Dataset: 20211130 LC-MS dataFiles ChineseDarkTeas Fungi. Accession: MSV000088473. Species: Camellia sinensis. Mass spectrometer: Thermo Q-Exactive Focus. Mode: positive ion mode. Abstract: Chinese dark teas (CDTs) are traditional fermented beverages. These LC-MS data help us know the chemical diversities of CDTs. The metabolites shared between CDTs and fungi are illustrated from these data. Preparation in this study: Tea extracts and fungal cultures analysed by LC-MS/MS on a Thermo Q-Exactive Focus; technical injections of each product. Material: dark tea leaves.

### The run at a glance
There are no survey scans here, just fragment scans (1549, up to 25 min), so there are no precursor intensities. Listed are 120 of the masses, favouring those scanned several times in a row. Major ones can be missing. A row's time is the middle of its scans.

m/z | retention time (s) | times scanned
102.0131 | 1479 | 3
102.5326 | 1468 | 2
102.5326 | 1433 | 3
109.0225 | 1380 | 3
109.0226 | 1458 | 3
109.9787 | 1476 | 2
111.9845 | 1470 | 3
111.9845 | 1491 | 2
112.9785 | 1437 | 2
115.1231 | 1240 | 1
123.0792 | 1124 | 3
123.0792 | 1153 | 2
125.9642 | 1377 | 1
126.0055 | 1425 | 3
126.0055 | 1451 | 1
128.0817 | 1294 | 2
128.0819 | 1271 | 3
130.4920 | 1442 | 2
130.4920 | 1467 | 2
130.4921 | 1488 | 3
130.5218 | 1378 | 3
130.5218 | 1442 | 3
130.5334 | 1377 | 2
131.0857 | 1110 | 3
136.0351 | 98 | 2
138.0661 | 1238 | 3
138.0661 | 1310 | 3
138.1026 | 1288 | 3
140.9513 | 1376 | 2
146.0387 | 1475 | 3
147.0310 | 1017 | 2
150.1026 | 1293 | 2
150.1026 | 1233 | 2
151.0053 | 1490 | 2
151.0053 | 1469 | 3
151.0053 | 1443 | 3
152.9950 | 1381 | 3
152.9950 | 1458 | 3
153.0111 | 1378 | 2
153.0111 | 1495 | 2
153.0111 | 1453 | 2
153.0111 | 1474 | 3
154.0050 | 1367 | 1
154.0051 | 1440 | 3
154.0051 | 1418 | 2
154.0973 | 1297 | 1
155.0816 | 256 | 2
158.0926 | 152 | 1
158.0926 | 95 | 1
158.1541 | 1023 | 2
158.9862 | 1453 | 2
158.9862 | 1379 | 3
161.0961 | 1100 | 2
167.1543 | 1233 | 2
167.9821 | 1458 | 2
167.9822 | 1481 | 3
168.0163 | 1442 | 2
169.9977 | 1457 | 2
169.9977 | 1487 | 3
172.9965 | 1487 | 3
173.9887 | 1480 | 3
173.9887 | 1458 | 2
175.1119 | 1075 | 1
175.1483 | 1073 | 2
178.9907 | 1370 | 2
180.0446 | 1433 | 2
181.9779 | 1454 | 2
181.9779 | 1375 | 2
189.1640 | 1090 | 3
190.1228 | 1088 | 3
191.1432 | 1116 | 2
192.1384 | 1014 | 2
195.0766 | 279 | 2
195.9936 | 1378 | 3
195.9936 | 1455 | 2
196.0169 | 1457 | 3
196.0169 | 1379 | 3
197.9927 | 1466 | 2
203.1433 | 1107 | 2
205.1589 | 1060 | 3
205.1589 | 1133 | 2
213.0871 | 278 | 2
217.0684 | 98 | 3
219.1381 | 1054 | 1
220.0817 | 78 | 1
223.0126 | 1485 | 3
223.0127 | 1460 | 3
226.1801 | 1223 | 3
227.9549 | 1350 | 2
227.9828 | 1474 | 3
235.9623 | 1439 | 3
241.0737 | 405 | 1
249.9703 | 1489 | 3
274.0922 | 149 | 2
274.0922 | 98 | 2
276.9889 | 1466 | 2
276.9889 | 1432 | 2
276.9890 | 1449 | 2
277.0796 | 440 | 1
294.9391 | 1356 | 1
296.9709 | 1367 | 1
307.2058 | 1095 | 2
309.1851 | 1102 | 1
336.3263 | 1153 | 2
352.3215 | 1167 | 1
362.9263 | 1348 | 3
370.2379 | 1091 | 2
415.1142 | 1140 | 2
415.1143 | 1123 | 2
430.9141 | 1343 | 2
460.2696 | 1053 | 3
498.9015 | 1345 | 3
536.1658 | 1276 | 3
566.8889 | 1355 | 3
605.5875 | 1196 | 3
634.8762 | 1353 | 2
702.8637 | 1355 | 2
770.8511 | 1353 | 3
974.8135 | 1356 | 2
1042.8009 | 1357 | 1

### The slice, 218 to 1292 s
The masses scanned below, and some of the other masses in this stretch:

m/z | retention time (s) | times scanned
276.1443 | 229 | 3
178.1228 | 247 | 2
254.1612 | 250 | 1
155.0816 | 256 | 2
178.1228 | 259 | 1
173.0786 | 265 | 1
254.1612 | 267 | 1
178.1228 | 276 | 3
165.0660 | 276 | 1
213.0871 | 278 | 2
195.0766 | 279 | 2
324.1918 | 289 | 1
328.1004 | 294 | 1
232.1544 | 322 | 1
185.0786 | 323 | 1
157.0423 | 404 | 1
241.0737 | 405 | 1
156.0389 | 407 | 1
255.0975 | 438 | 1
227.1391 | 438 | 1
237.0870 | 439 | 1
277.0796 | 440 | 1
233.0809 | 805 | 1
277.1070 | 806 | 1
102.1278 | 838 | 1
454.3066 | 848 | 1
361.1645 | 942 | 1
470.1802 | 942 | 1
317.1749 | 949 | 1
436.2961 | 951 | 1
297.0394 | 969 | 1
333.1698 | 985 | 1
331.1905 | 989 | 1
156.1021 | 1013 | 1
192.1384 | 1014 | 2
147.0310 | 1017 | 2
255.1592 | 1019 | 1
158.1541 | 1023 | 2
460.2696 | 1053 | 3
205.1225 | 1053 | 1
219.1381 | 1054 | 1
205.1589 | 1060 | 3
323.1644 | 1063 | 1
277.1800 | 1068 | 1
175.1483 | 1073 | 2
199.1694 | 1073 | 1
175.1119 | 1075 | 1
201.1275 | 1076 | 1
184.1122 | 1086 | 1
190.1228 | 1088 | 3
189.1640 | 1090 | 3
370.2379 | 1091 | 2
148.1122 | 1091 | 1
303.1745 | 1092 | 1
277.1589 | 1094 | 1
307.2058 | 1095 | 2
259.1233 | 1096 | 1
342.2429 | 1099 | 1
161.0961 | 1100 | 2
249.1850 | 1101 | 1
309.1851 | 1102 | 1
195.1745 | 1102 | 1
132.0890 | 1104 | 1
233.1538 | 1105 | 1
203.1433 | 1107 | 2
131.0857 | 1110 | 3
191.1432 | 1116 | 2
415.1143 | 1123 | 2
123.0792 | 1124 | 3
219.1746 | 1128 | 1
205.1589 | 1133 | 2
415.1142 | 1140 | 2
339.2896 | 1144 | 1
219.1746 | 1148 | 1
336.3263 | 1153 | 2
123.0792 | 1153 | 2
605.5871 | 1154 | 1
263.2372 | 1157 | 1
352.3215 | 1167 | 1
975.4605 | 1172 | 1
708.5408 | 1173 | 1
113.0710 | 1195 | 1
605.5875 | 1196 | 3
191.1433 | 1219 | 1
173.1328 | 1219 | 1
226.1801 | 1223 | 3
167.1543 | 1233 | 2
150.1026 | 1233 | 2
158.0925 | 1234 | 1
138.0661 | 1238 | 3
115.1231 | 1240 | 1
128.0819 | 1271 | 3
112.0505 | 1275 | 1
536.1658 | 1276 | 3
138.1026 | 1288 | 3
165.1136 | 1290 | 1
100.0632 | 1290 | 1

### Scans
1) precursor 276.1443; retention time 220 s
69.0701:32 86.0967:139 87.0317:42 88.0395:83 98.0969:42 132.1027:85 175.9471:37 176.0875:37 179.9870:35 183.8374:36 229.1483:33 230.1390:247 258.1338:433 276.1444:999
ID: Likely formula C12H21NO6 ([M+H]+, ion C12H22NO6+). Confidence 0.79.
Annotated peaks: 69.0701 C5H9+; 86.0967 C5H12N+; 88.0395 C3H6NO2+; 98.0969 C6H12N+; 132.1027 C6H14NO2+; 230.1390 C11H20NO4+; 258.1338 C12H20NO5+; 276.1444 precursor

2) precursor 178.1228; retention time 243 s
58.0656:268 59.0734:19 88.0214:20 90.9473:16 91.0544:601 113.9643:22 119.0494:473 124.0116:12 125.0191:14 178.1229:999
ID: Ion formula C11H16NO+; adduct and structure open. Confidence 1.00.
Candidates for C11H16NO [M]+, with the chance of each: (3-formylphenyl)methyl-trimethylazanium, C[N+](C)(C)Cc1cccc(C=O)c1, p=34%; (2-formylphenyl)methyl-trimethylazanium, C[N+](C)(C)Cc1ccccc1C=O, p=27%; trimethyl(phenacyl)azanium, C[N+](C)(C)CC(=O)c1ccccc1, p=16%; (4-formylphenyl)methyl-trimethylazanium, C[N+](C)(C)Cc1ccc(C=O)cc1, p=4%; none of these, p=19%
Annotated peaks: 58.0656 C3H8N+; 91.0544 C7H7+; 119.0494 C8H7O+; 178.1229 precursor

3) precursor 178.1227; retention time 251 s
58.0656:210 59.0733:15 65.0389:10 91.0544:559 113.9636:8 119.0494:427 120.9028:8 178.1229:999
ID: Ion formula C11H16NO+; adduct and structure open. Confidence 1.00.
Candidates for C11H16NO [M]+, with the chance of each: (3-formylphenyl)methyl-trimethylazanium, C[N+](C)(C)Cc1cccc(C=O)c1, p=34%; (2-formylphenyl)methyl-trimethylazanium, C[N+](C)(C)Cc1ccccc1C=O, p=27%; trimethyl(phenacyl)azanium, C[N+](C)(C)CC(=O)c1ccccc1, p=16%; (4-formylphenyl)methyl-trimethylazanium, C[N+](C)(C)Cc1ccc(C=O)cc1, p=4%; none of these, p=19%
Annotated peaks: 58.0656 C3H8N+; 91.0544 C7H7+; 119.0494 C8H7O+; 178.1229 precursor

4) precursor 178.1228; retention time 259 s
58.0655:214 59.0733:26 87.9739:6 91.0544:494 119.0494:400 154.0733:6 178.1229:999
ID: Ion formula C11H16NO+; adduct and structure open. Confidence 1.00.
Candidates for C11H16NO [M]+, with the chance of each: (3-formylphenyl)methyl-trimethylazanium, C[N+](C)(C)Cc1cccc(C=O)c1, p=34%; (2-formylphenyl)methyl-trimethylazanium, C[N+](C)(C)Cc1ccccc1C=O, p=27%; trimethyl(phenacyl)azanium, C[N+](C)(C)CC(=O)c1ccccc1, p=16%; (4-formylphenyl)methyl-trimethylazanium, C[N+](C)(C)Cc1ccc(C=O)cc1, p=4%; none of these, p=19%
Annotated peaks: 58.0655 C3H8N+; 91.0544 C7H7+; 119.0494 C8H7O+; 178.1229 precursor

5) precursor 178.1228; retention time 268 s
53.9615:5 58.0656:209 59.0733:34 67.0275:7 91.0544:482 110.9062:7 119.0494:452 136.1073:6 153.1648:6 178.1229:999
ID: Ion formula C11H16NO+; adduct and structure open. Confidence 1.00.
Candidates for C11H16NO [M]+, with the chance of each: (3-formylphenyl)methyl-trimethylazanium, C[N+](C)(C)Cc1cccc(C=O)c1, p=34%; (2-formylphenyl)methyl-trimethylazanium, C[N+](C)(C)Cc1ccccc1C=O, p=27%; trimethyl(phenacyl)azanium, C[N+](C)(C)CC(=O)c1ccccc1, p=16%; (4-formylphenyl)methyl-trimethylazanium, C[N+](C)(C)Cc1ccc(C=O)cc1, p=4%; none of these, p=19%
Annotated peaks: 58.0656 C3H8N+; 91.0544 C7H7+; 119.0494 C8H7O+; 178.1229 precursor

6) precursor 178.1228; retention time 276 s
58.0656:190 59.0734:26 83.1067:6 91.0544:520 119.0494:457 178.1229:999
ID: Ion formula C11H16NO+; adduct and structure open. Confidence 1.00.
Candidates for C11H16NO [M]+, with the chance of each: (3-formylphenyl)methyl-trimethylazanium, C[N+](C)(C)Cc1cccc(C=O)c1, p=34%; (2-formylphenyl)methyl-trimethylazanium, C[N+](C)(C)Cc1ccccc1C=O, p=27%; trimethyl(phenacyl)azanium, C[N+](C)(C)CC(=O)c1ccccc1, p=16%; (4-formylphenyl)methyl-trimethylazanium, C[N+](C)(C)Cc1ccc(C=O)cc1, p=4%; none of these, p=19%
Annotated peaks: 58.0656 C3H8N+; 91.0544 C7H7+; 119.0494 C8H7O+; 178.1229 precursor

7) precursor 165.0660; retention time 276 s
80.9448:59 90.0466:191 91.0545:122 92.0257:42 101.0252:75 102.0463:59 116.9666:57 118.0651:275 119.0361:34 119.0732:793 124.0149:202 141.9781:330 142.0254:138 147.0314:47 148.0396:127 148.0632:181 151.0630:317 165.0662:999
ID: Ion formula C8H9N2O2+; adduct and structure open. Possibly formed in the source.

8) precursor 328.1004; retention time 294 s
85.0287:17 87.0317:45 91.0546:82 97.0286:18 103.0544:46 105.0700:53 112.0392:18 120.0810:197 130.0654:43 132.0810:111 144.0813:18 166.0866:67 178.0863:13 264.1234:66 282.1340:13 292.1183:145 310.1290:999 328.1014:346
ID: By mass alone: 166.0866 C9H12NO2+, 132.0810 C9H10N+, 120.0810 C8H10N+, 105.0700 C8H9+, 91.0546 C7H7+. Commonly read as 120.0810 (phenylalanine immonium), though other structures fit.

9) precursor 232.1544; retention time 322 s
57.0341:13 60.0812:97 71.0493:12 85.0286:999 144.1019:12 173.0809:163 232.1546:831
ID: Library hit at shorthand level: CAR 4:0 | C11H22NO4 | [M]+. Branching and the place of the chain on the backbone are not determined.
Annotated peaks: 60.0812 C3H10N+; 71.0493 C4H7O+; 85.0286 C4H5O2+; 144.1019 C7H14NO2+; 173.0809 C8H13O4+; 232.1546 precursor

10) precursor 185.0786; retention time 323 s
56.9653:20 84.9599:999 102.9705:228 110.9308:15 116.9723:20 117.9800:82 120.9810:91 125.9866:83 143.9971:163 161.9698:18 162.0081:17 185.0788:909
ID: Reads as inorganic or metal-containing ion. Confidence 0.80.

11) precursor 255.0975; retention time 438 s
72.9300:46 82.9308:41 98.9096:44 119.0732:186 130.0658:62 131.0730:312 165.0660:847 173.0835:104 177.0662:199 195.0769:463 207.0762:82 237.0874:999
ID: Ion formula C11H15N2O5+; adduct and structure open. Confidence 1.00.
Annotated peaks: 119.0732 C8H9N+•; 130.0658 C9H8N+; 131.0730 C9H9N+•; 165.0660 C8H9N2O2+; 177.0662 C9H9N2O2+; 195.0769 C9H11N2O3+; 207.0762 C10H11N2O3+; 237.0874 C11H13N2O4+

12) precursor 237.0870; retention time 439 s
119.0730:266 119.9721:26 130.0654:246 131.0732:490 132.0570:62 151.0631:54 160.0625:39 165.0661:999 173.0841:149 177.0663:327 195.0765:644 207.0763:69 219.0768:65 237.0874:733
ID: Ion formula C11H13N2O4+; adduct and structure open. Confidence 1.00. Class: Benzene and substituted derivatives.
Annotated peaks: 119.0730 C8H9N+•; 130.0654 C9H8N+; 131.0732 C9H9N+•; 165.0661 C8H9N2O2+; 177.0663 C9H9N2O2+; 195.0765 C9H11N2O3+; 207.0763 C10H11N2O3+; 219.0768 C11H11N2O3+; 237.0874 precursor

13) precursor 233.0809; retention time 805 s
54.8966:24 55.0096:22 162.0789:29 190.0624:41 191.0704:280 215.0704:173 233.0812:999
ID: Likely formula C13H12O4 ([M+H]+, ion C13H13O4+). Confidence 0.77.
Candidates for C13H12O4 [M+H]+, with the chance of each: Cassiachromone, CC(=O)Cc1cc(O)cc2oc(C)cc(=O)c12, p=5%; Aloesone, CC(=O)Cc1cc(=O)c2c(C)cc(O)cc2o1, p=5%; none of these, p=90%
Annotated peaks: 190.0624 C11H10O3+•; 191.0704 C11H11O3+; 215.0704 C13H11O3+; 233.0812 precursor

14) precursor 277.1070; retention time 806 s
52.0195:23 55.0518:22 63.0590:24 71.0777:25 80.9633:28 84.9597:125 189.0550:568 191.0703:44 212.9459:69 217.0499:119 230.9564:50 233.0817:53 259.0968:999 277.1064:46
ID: Likely formula C15H16O5 ([M+H]+, ion C15H17O5+). Confidence 0.88.
Annotated peaks: 189.0550 C11H9O3+; 191.0703 C11H11O3+; 217.0499 C12H9O4+; 233.0817 C13H13O4+; 259.0968 C15H15O4+; 277.1064 precursor

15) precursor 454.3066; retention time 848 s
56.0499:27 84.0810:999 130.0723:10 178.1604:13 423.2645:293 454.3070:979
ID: Likely formula C27H39N3O3 ([M+H]+, ion C27H40N3O3+). Confidence 0.77.
Annotated peaks: 84.0810 C5H10N+; 423.2645 C26H35N2O3+; 454.3070 precursor

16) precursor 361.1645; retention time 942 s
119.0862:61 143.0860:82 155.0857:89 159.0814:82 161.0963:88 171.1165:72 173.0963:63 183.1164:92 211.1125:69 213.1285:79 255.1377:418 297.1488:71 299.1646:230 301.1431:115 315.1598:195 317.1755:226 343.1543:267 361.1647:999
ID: Likely formula C20H24O6 ([M+H]+, ion C20H25O6+). Confidence 0.94.
Candidates for C20H24O6 [M+H]+, with the chance of each: C=C(C)C1CCC23OC2C(CC2(C)OC2C(=O)C=C(C)C(=O)C1)OC3=O (in silico), p=6%; Quassinol, CC1=C(O)C2OC3(O)C(=O)CC(C)C4CC5OC(=O)C=C1C5(C)C2C43C, p=5%; CC1=CC23C(=O)C(CC(=O)C(O)C24OC(=O)OC14)C1C(CC3C)C1(C)C, p=4%; none of these, p=85%
Annotated peaks: 119.0862 C9H11+; 143.0860 C11H11+; 155.0857 C12H11+; 159.0814 C11H11O+; 161.0963 C11H13O+; 171.1165 C13H15+; 173.0963 C12H13O+; 183.1164 C14H15+; 211.1125 C15H15O+; 213.1285 C15H17O+; 255.1377 C17H19O2+; 297.1488 C19H21O3+; 299.1646 C19H23O3+; 301.1431 C18H21O4+; 315.1598 C19H23O4+; 317.1755 C19H25O4+; 343.1543 C20H23O5+; 361.1647 precursor

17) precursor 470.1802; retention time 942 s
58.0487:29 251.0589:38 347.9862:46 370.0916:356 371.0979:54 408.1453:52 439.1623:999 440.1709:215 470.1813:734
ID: Precursor loses CH2O to 440.1709.

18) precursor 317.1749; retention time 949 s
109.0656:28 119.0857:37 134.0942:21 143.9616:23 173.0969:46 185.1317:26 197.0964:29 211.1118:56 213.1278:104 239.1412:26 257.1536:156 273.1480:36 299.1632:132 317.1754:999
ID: Ion formula C19H25O4+; adduct and structure open. Confidence 0.98.
Candidates for C19H24O4 [M+H]+, with the chance of each: CC(=O)C1(O)CCC2C3CCC4=CC(=O)CCC4C3C(=O)CC21, p=19%; CC(=O)OCCCC1=C(C)C=C2C(=O)C(C)(O)C3(CC3)C(C)=C21, p=4%; none of these, p=77%
Annotated peaks: 109.0656 C7H9O+; 119.0857 C9H11+; 173.0969 C12H13O+; 197.0964 C14H13O+; 211.1118 C15H15O+; 213.1278 C15H17O+; 257.1536 C17H21O2+; 317.1754 precursor

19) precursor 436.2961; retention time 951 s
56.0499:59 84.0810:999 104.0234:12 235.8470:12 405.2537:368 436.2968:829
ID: Likely formula C27H37N3O2 ([M+H]+, ion C27H38N3O2+). Confidence 0.88.
Candidates for C27H37N3O2 [M+H]+, with the chance of each: CNCCN1CCC(c2ccc3[nH]c(-c4ccc(OC)c(OC)c4)c(C(C)C)c3c2)CC1, p=43%; none of these, p=57%
Annotated peaks: 56.0499 C3H6N+; 84.0810 C5H10N+; 405.2537 C26H33N2O2+; 436.2968 precursor

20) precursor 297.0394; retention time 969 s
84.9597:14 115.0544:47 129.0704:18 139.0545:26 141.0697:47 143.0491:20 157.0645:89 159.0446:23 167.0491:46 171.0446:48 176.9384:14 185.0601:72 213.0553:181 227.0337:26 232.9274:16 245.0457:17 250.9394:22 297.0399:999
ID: Best ion formula, uncertain: C16H9O6+.

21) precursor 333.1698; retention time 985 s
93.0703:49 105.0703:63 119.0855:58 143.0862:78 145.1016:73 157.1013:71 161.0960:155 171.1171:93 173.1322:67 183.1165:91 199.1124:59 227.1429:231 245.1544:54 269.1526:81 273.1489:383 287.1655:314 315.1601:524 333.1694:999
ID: Ion formula C19H25O5+; adduct and structure open. Confidence 1.00.
Candidates for C19H24O5 [M+H]+, with the chance of each: C=C(C)C1CC2OC(=O)C34OC5OCCC51C23CC1OCC(C)C14, p=7%; Nagilactone g, CC(C)C1OC(=O)C=C2C3(C)CCCC4(C)C(=O)OC(C43)C3OC213, p=3%; none of these, p=90%
Annotated peaks: 93.0703 C7H9+; 105.0703 C8H9+; 119.0855 C9H11+; 143.0862 C11H11+; 145.1016 C11H13+; 157.1013 C12H13+; 161.0960 C11H13O+; 171.1171 C13H15+; 173.1322 C13H17+; 183.1165 C14H15+; 199.1124 C14H15O+; 227.1429 C16H19O+; 245.1544 C16H21O2+; 273.1489 C17H21O3+; 287.1655 C18H23O3+; 315.1601 C19H23O4+; 333.1694 precursor

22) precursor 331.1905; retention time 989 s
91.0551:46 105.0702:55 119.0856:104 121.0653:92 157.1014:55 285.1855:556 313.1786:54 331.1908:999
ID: Likely formula C20H26O4 ([M+H]+, ion C20H27O4+). Confidence 0.93.
Candidates for C20H26O4 [M+H]+, with the chance of each: Carnosol, CC(C)c1cc2c(c(O)c1O)C13CCCC(C)(C)C1CC2OC3=O, p=35%; C=C1CC23CC1CCC2C12CCCC(C)(C(=O)OC1)C2C3(O)C=O, p=4%; none of these, p=61%
Annotated peaks: 91.0551 C7H7+; 105.0702 C8H9+; 119.0856 C9H11+; 121.0653 C8H9O+; 157.1014 C12H13+; 285.1855 C19H25O2+; 331.1908 precursor

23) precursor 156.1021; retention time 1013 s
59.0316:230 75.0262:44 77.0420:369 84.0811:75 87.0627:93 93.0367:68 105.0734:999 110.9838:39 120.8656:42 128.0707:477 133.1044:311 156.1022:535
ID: Likely formula C8H13NO2 ([M+H]+, ion C8H14NO2+). Much of the strong signal is not assigned to this ion.

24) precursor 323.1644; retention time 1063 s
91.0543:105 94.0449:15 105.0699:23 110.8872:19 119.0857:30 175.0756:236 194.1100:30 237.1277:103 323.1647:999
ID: Ion formula C21H23O3+; adduct and structure open. Confidence 0.99.
Annotated peaks: 91.0543 C7H7+; 105.0699 C8H9+; 119.0857 C9H11+; 175.0756 C11H11O2+; 194.1100 C15H14+•; 237.1277 C17H17O+; 323.1647 precursor

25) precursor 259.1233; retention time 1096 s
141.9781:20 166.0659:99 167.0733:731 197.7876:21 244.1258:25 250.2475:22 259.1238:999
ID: Likely formula C18H14N2 ([M+H]+, ion C18H15N2+). Confidence 0.99. Class: Indoles and derivatives.
Candidates for C18H14N2 [M+H]+, with the chance of each: N-phenylcarbazol-9-amine, c1ccc(Nn2c3ccccc3c3ccccc32)cc1, p=39%; none of these, p=61%
Annotated peaks: 166.0659 C12H8N+; 167.0733 C12H9N+•; 259.1238 precursor

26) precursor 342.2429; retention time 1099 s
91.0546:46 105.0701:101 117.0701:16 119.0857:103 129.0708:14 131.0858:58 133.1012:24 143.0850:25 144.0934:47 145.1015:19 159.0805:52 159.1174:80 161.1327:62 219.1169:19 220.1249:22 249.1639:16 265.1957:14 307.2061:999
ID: Likely formula C22H28O2 ([M+NH4]+, ion C22H32NO2+). Confidence 0.95.
Annotated peaks: 91.0546 C7H7+; 105.0701 C8H9+; 119.0857 C9H11+; 131.0858 C10H11+; 159.0805 C11H11O+; 159.1174 C12H15+; 161.1327 C12H17+; 307.2061 C22H27O+

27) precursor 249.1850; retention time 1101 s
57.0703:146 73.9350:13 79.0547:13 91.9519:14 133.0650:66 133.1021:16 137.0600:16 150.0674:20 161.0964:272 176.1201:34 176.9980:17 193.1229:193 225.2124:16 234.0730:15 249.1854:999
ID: Ion formula C16H25O2+; adduct and structure open. Confidence 0.99.
Annotated peaks: 57.0703 C4H9+; 79.0547 C6H7+; 133.0650 C9H9O+; 133.1021 C10H13+; 137.0600 C8H9O2+; 161.0964 C11H13O+; 176.1201 C12H16O+•; 193.1229 C12H17O2+; 249.1854 precursor

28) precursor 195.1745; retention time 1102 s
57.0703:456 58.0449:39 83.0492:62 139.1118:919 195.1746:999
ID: Likely formula C13H22O ([M+H]+, ion C13H23O+). Confidence 0.90.
Annotated peaks: 57.0703 C4H9+; 83.0492 C5H7O+; 139.1118 C9H15O+; 195.1746 precursor

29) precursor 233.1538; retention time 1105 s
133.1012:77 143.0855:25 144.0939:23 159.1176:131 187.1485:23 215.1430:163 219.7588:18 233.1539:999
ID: Ion formula C15H21O2+; adduct and structure open. Confidence 1.00.
Annotated peaks: 133.1012 C10H13+; 143.0855 C11H11+; 144.0939 C11H12+•; 159.1176 C12H15+; 187.1485 C14H19+; 215.1430 C15H19O+; 233.1539 precursor

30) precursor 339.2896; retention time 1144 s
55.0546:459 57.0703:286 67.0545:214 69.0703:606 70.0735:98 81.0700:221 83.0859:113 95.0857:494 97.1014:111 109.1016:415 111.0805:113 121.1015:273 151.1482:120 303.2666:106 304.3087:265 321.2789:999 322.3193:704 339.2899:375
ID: Ion formula C21H39O3+; adduct and structure open. Confidence 1.00.
Annotated peaks: 55.0546 C4H7+; 57.0703 C4H9+; 67.0545 C5H7+; 69.0703 C5H9+; 81.0700 C6H9+; 83.0859 C6H11+; 95.0857 C7H11+; 97.1014 C7H13+; 109.1016 C8H13+; 111.0805 C7H11O+; 121.1015 C9H13+; 151.1482 C11H19+; 321.2789 C21H37O2+; 339.2899 precursor

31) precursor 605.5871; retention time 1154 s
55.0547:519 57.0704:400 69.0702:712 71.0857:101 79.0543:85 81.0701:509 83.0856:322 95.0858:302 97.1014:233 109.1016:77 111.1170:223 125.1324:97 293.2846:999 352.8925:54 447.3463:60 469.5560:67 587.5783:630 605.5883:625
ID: Best ion formula, uncertain: C40H77O3+. Confidence 0.80.
Annotated peaks: 55.0547 C4H7+; 57.0704 C4H9+; 69.0702 C5H9+; 71.0857 C5H11+; 79.0543 C6H7+; 81.0701 C6H9+; 83.0856 C6H11+; 95.0858 C7H11+; 97.1014 C7H13+; 109.1016 C8H13+; 111.1170 C8H15+; 125.1324 C9H17+; 293.2846 C20H37O+; 587.5783 C40H75O2+; 605.5883 precursor

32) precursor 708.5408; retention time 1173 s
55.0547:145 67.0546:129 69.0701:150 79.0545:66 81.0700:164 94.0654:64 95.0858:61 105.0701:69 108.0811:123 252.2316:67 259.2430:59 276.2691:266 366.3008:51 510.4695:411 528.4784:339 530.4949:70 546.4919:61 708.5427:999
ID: Best ion formula, uncertain: C41H74NO8+. Confidence 0.67.
Annotated peaks: 55.0547 C4H7+; 67.0546 C5H7+; 69.0701 C5H9+; 79.0545 C6H7+; 81.0700 C6H9+; 94.0654 C6H8N+; 95.0858 C7H11+; 105.0701 C8H9+; 108.0811 C7H10N+; 259.2430 C19H31+; 276.2691 C19H34N+; 366.3008 C22H40NO3+; 510.4695 C35H60NO+; 528.4784 C35H62NO2+; 530.4949 C35H64NO2+; 708.5427 precursor

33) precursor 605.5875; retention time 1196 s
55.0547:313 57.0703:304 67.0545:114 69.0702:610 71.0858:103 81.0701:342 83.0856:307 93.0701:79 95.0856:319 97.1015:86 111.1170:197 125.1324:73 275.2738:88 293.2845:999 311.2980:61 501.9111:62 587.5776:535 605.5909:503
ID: Best ion formula, uncertain: C40H77O3+. Confidence 0.80.
Annotated peaks: 55.0547 C4H7+; 57.0703 C4H9+; 67.0545 C5H7+; 69.0702 C5H9+; 71.0858 C5H11+; 81.0701 C6H9+; 83.0856 C6H11+; 93.0701 C7H9+; 95.0856 C7H11+; 97.1015 C7H13+; 111.1170 C8H15+; 125.1324 C9H17+; 275.2738 C20H35+; 293.2845 C20H37O+; 587.5776 C40H75O2+; 605.5909 precursor

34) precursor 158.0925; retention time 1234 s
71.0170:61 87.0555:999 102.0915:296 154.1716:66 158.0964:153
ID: Likely formula C6H11N3O2 ([M+H]+, ion C6H12N3O2+). Confidence 0.89.
Annotated peaks: 87.0555 C3H7N2O+; 102.0915 C5H12NO+

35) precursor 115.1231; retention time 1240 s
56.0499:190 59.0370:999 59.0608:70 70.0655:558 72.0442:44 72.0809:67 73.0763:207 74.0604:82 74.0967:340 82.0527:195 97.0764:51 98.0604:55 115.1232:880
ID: Ion formula C6H15N2+; adduct and structure open. Confidence 1.00.
Annotated peaks: 56.0499 C3H6N+; 59.0608 C2H7N2+; 70.0655 C4H8N+; 72.0809 C4H10N+; 73.0763 C3H9N2+; 74.0967 C4H12N+; 115.1232 precursor

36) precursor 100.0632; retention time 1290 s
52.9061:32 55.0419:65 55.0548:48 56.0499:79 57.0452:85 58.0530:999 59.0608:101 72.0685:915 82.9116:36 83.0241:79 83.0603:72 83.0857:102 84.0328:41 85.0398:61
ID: Precursor loses CO to 72.0685, C2H2O to 58.0530. By mass alone: 85.0398 C3H5N2O+, 83.0603 C4H7N2+, 59.0608 C2H7N2+, 57.0452 C2H5N2+, 56.0499 C3H6N+.

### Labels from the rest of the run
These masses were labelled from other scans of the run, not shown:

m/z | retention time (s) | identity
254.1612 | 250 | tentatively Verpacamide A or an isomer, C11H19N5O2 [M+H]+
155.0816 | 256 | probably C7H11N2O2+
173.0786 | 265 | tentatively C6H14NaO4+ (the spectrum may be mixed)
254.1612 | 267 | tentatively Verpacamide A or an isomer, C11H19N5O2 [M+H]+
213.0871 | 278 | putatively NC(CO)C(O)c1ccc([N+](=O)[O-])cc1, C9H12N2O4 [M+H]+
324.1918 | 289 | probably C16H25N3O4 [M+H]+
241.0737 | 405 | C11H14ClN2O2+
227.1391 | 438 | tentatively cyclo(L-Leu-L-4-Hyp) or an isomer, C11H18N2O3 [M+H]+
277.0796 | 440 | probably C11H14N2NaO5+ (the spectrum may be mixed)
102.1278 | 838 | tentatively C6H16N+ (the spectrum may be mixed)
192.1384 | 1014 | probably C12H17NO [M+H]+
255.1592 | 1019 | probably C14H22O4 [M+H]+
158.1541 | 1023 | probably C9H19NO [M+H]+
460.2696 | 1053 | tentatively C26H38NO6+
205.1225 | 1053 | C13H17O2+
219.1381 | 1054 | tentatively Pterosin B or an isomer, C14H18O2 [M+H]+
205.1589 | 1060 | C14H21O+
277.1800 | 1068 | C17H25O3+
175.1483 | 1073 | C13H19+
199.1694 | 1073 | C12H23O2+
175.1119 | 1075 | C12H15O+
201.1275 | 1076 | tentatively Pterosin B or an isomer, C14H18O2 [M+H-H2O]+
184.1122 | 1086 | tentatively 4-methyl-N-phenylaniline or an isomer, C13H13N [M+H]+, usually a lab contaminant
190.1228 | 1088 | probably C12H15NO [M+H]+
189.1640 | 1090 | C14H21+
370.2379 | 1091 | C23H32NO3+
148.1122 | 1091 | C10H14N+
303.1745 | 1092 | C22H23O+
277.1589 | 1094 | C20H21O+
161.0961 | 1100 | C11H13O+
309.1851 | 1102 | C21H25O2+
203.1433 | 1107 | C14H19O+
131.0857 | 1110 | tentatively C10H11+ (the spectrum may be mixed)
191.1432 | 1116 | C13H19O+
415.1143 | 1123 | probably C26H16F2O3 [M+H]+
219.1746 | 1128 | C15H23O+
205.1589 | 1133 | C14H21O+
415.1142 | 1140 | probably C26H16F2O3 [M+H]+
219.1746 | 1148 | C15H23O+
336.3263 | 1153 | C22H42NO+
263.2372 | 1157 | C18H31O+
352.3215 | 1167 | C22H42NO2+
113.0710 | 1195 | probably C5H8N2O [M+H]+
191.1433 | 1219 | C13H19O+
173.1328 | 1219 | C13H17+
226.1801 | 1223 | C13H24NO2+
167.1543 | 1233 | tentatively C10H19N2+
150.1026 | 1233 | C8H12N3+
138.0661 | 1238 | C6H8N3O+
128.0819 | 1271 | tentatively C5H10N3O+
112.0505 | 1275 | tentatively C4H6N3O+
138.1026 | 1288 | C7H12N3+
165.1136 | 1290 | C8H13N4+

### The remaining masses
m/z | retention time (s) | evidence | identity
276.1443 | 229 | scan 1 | probably C12H21NO6 [M+H]+
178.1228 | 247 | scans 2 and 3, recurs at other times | C11H16NO+ (perhaps background, or a peak's tail)
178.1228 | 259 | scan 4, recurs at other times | C11H16NO+ (perhaps background, or a peak's tail)
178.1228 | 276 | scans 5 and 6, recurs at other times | C11H16NO+ (perhaps background, or a peak's tail)
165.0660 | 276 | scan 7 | probably C8H9N2O2+
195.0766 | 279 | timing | probably [M+H-H2O]+ of the molecule that gives 213.0871 (putatively NC(CO)C(O)c1ccc([N+](=O)[O-])cc1)
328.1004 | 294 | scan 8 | unknown
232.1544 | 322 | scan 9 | putatively CAR 4:0, C11H22NO4 [M]+
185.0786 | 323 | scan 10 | probably an inorganic or metal-containing ion
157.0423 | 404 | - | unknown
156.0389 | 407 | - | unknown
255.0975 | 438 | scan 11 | C11H15N2O5+
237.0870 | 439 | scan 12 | C11H13N2O4+
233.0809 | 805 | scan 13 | probably C13H12O4 [M+H]+
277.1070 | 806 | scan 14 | probably C15H16O5 [M+H]+
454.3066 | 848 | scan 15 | probably C27H39N3O3 [M+H]+
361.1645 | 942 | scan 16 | probably C20H24O6 [M+H]+
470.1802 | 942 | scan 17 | unknown
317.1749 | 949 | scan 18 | C19H25O4+
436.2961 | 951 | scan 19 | probably C27H37N3O2 [M+H]+
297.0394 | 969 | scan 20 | tentatively C16H9O6+
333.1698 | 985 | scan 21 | C19H25O5+
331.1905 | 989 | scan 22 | probably C20H26O4 [M+H]+
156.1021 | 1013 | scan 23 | probably C8H13NO2 [M+H]+ (the spectrum may be mixed)
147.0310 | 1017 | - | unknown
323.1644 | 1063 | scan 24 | C21H23O3+
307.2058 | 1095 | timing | probably [M+H-H2O]+ of the molecule that gives 342.2429 (C22H28O2)
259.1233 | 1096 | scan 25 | probably C18H14N2 [M+H]+
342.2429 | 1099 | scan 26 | probably C22H28O2 [M+NH4]+
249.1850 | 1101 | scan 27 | C16H25O2+
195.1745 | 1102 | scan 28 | probably C13H22O [M+H]+
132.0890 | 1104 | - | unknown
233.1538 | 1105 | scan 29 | C15H21O2+
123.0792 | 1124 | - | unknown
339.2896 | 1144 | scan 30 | C21H39O3+
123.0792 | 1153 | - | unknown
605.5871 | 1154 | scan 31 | tentatively C40H77O3+
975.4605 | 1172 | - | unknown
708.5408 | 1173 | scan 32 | tentatively C41H74NO8+
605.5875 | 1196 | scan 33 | tentatively C40H77O3+
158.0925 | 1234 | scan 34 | probably C6H11N3O2 [M+H]+
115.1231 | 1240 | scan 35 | C6H15N2+
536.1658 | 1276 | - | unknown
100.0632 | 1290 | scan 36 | unknown

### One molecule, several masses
- At 278 s, 2 masses probably come from one molecule, putatively NC(CO)C(O)c1ccc([N+](=O)[O-])cc1 (C9H12N2O4): 213.0871 [M+H]+ and 195.0766 [M+H-H2O]+.
- At 1099 s, 2 masses probably come from one molecule, C22H28O2: 342.2429 [M+NH4]+ and 307.2058 [M+H-H2O]+.